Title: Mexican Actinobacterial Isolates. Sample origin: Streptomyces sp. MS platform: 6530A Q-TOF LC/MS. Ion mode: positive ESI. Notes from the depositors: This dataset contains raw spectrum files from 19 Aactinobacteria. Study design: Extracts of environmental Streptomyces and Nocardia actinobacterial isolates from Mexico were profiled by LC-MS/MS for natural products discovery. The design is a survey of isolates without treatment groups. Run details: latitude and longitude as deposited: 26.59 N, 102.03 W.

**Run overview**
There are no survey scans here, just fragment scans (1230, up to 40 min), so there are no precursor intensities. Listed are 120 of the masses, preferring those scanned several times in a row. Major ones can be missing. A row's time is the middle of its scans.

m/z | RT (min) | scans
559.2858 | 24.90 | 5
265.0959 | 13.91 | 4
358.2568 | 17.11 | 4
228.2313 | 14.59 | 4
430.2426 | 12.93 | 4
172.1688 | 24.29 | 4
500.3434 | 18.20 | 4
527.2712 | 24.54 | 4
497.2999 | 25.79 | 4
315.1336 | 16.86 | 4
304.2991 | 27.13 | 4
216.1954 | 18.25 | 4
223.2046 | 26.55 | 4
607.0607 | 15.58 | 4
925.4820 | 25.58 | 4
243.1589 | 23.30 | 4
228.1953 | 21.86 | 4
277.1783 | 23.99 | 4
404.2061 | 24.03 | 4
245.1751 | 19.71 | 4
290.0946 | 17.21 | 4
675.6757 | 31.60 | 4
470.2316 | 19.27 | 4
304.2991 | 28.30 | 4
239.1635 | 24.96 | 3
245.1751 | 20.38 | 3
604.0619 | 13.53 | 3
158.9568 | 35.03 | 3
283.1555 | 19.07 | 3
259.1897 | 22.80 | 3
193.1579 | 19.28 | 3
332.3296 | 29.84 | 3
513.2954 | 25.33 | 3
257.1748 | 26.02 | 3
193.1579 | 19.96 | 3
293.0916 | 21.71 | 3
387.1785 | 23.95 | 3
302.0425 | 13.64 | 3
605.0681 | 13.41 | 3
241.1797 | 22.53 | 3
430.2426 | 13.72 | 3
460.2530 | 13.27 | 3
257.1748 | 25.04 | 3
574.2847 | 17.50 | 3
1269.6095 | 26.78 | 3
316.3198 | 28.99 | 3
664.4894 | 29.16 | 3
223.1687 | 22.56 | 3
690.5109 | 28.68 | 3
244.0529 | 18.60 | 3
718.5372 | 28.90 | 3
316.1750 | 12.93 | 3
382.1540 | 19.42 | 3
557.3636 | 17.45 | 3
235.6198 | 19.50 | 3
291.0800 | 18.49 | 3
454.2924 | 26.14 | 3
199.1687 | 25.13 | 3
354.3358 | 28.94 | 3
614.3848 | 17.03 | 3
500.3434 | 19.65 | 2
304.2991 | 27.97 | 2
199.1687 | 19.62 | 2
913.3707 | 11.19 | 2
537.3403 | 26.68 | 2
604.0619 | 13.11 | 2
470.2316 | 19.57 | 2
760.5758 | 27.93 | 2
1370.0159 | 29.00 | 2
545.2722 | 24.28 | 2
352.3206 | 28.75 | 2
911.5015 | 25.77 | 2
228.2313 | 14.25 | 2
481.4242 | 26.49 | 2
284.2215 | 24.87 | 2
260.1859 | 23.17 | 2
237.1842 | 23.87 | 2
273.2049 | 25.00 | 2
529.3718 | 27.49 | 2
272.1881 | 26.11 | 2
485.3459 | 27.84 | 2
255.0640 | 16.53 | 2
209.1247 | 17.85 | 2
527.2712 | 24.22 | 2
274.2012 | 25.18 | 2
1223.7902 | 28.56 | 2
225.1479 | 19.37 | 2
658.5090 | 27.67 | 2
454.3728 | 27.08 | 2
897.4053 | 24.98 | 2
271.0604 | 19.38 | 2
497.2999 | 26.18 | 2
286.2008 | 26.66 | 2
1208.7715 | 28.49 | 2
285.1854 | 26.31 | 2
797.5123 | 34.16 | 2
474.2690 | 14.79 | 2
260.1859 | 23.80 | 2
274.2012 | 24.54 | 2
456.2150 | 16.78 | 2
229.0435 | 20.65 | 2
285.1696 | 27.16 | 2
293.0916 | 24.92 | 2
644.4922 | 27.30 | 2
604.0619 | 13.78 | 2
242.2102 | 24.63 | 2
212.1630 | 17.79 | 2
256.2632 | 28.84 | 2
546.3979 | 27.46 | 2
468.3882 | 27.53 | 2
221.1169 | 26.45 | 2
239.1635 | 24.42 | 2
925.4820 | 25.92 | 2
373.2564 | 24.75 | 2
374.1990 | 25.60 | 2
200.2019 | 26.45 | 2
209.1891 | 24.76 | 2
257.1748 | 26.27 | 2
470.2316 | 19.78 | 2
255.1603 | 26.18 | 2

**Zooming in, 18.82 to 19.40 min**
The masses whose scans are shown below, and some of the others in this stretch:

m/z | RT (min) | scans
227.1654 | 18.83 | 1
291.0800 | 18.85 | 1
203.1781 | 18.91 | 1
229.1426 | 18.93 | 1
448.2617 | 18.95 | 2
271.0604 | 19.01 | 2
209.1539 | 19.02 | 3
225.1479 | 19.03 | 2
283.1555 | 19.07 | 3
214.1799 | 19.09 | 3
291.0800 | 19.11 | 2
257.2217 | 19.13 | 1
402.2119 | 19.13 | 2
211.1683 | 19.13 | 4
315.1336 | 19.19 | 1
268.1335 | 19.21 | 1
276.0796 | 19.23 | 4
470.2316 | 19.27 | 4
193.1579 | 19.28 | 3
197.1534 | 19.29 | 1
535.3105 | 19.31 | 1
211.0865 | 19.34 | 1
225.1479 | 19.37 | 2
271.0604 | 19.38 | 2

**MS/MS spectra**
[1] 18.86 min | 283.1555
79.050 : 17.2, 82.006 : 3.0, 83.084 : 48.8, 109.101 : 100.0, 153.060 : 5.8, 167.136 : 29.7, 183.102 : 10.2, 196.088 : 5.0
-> By mass alone: 83.084 C6H11+. Ranked ion formulas (unconfirmed): C14H24N2O2P+, score 0.08.

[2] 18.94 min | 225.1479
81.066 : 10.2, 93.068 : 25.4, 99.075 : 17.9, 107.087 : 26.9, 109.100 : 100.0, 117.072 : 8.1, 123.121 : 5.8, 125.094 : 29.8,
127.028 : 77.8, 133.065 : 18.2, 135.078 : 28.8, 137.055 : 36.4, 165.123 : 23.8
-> The ion is C13H21O3+. A better scan would help confirm this. Some main peaks are unassigned, so the spectrum may be mixed.

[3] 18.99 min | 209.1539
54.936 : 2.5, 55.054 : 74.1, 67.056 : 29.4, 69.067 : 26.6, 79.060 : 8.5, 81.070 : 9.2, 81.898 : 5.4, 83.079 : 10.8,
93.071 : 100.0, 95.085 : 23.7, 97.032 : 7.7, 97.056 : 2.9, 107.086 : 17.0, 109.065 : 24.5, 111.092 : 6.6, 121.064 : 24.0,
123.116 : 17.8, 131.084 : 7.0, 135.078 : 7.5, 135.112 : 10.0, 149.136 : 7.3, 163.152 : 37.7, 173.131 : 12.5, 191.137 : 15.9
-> The ion is C13H21O2+. (p = 0.99).
Assigned peaks: 55.054 C4H7+; 81.070 C6H9+; 93.071 C7H9+; 95.085 C7H11+; 107.086 C8H11+; 109.065 C7H9O+; 121.064 C8H9O+; 123.116 C9H15+; 131.084 C10H11+; 173.131 C13H17+

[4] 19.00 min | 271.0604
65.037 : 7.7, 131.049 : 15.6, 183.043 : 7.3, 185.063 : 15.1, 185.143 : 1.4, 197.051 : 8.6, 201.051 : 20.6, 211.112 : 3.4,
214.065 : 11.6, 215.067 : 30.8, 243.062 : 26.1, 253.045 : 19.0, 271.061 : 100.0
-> The ion is C15H11O5+.

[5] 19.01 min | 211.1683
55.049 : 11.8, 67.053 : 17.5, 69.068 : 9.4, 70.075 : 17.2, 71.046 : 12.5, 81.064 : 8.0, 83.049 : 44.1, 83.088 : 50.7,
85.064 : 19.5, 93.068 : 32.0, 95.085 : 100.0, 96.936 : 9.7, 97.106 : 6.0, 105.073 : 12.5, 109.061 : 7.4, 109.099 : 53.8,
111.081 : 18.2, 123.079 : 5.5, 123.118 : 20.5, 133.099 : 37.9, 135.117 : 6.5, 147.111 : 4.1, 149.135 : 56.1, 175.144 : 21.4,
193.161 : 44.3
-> Ion formula probably C13H23O2+. (p = 0.81).
Assigned peaks: 67.053 C5H7+; 69.068 C5H9+; 83.049 C5H7O+; 85.064 C5H9O+; 93.068 C7H9+; 95.085 C7H11+; 109.099 C8H13+; 111.081 C7H11O+; 123.079 C8H11O+; 123.118 C9H15+; 135.117 C10H15+; 193.161 C13H21O+

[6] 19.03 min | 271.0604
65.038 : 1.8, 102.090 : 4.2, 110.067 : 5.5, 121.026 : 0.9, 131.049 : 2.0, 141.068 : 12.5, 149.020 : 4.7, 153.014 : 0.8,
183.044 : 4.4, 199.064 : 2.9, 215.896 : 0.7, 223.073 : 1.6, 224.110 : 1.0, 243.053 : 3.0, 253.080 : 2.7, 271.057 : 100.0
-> The ion is C15H11O5+. A better scan would help confirm this.

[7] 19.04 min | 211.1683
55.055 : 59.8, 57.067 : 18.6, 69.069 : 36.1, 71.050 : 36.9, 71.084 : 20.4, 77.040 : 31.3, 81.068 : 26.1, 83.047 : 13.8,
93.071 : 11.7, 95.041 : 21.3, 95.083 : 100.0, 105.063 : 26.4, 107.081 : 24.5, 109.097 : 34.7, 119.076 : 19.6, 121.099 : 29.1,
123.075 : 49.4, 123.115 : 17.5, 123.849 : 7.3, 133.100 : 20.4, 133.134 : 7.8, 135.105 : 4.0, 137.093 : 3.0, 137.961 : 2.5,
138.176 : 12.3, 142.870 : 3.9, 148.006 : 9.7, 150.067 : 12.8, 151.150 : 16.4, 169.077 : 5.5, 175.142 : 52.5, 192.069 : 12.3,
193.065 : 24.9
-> Ion formula probably C13H23O2+. Some main peaks are unassigned, so the spectrum may be mixed.

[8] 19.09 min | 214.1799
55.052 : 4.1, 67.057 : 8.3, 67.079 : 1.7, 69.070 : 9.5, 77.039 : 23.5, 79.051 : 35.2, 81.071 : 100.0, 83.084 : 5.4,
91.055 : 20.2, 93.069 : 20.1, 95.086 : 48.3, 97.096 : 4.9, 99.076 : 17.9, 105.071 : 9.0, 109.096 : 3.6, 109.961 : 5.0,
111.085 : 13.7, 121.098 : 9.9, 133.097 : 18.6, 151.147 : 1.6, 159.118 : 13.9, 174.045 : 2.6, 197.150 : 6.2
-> The ion is C12H24NO2+. (p = 0.97).
Assigned peaks: 69.070 C5H9+; 77.039 C6H5+; 81.071 C6H9+; 83.084 C6H11+; 91.055 C7H7+; 93.069 C7H9+; 95.086 C7H11+; 105.071 C8H9+

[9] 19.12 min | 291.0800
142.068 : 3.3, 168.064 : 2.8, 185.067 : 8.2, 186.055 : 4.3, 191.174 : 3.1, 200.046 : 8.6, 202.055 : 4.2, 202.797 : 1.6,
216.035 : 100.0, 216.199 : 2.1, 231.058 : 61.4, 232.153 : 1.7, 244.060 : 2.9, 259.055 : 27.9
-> Likely formula C14H14N2O3S ([M+H]+, ion C14H15N2O3S+). (p = 0.94).
Assigned peaks: 186.055 C11H8NO2+; 202.055 C8H12NO3S+; 231.058 C12H11N2OS+; 259.055 C13H11N2O2S+

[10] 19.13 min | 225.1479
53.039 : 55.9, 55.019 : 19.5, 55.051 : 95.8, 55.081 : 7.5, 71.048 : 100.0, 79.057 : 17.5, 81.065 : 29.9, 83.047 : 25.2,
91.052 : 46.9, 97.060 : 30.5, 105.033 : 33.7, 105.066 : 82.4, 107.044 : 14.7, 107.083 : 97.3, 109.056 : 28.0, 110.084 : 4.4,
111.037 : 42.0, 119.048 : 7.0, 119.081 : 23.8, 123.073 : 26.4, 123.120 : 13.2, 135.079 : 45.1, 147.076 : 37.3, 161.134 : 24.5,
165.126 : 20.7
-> Ion formula probably C13H21O3+. Some main peaks are unassigned, so the spectrum may be mixed.

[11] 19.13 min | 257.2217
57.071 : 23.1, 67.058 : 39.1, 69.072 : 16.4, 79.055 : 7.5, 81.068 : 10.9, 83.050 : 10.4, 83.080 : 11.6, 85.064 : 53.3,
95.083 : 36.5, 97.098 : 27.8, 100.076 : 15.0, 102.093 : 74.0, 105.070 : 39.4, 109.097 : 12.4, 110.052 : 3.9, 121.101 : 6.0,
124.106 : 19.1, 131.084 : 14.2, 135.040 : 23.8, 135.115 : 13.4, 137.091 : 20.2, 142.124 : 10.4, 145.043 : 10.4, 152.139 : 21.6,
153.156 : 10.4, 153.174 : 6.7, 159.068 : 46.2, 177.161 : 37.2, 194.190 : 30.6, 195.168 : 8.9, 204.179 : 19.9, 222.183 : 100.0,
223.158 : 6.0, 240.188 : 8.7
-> Mass differences fit H2O + NH3 to 222.183. By mass alone: 142.124 C8H16NO+, 102.093 C5H12NO+, 57.071 C4H9+. Ranked ion formulas (unconfirmed): C14H29N2O2+, score 0.28.

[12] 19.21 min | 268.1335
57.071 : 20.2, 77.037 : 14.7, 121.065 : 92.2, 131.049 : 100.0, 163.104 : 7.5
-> The ion is C17H18NO2+. (p = 0.92).
Assigned peaks: 57.071 C4H9+; 77.037 C6H5+; 121.065 C8H9O+; 131.049 C9H7O+

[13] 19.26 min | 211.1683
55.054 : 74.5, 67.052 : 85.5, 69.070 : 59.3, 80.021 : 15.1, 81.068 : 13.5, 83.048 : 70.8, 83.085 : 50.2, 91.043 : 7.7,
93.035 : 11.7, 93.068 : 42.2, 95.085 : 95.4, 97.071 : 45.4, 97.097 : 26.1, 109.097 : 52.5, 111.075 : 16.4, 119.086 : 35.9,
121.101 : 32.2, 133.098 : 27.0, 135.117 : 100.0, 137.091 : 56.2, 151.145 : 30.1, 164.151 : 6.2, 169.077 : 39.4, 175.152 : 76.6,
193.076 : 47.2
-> Ion formula probably C13H23O2+. (p = 0.88).
Assigned peaks: 55.054 C4H7+; 67.052 C5H7+; 69.070 C5H9+; 81.068 C6H9+; 83.048 C5H7O+; 83.085 C6H11+; 93.068 C7H9+; 95.085 C7H11+; 121.101 C9H13+; 135.117 C10H15+

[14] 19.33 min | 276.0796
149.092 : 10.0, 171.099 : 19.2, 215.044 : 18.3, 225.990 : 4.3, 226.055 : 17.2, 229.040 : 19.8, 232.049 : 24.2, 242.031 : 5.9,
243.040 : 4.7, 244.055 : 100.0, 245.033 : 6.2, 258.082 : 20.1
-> Mass differences fit CH4O to 244.055. Ranked ion formulas (unconfirmed): C14H15NO3P+, score 0.68; C15H15ClNO2+, score 0.11. Top candidate: [M+H]+ of C14H14NO3P.

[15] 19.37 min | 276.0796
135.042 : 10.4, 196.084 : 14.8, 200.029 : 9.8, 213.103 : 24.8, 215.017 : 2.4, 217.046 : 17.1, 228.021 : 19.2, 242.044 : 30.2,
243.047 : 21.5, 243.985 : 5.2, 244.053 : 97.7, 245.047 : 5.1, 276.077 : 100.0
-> Likely Collismycin A, COc1cc(-c2ccccn2)nc(C=NO)c1SC (C13H13N3O2S, [M+H]+). (p = 0.87).
Ranked candidates for C13H13N3O2S [M+H]+: 0.87 Collismycin A, COc1cc(-c2ccccn2)nc(C=NO)c1SC; 0.13 other
Assigned peaks: 196.084 C12H10N3+; 200.029 C10H6N3S+; 213.103 C13H13N2O+; 228.021 C11H6N3OS+; 244.053 C12H10N3OS+; 276.077 C13H14N3O2S+ precursor

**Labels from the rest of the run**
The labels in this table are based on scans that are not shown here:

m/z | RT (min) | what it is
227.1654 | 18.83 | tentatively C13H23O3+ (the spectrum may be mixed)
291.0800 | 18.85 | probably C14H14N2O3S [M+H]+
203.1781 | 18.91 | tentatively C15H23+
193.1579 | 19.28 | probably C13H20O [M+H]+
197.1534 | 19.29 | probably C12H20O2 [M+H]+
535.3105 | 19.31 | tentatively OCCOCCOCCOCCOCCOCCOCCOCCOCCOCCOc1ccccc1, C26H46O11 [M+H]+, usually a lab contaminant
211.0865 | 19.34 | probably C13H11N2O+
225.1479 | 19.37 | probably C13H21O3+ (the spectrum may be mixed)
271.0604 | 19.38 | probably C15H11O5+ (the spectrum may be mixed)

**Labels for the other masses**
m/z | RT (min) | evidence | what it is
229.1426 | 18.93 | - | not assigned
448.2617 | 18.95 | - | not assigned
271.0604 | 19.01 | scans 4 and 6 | probably C15H11O5+
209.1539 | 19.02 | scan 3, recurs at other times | C13H21O2+ (perhaps background, or a peak's tail)
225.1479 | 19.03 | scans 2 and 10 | probably C13H21O3+ (the spectrum may be mixed)
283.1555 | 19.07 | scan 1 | not assigned
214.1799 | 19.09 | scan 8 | C12H24NO2+
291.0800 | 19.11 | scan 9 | probably C14H14N2O3S [M+H]+
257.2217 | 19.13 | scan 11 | not assigned
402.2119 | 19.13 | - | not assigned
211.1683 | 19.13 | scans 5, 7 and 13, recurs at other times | tentatively C13H23O2+ (perhaps background, or a peak's tail)
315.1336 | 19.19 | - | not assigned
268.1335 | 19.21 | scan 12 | C17H18NO2+
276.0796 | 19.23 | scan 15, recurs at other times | likely Collismycin A, C13H13N3O2S [M+H]+ (perhaps background, or a peak's tail)
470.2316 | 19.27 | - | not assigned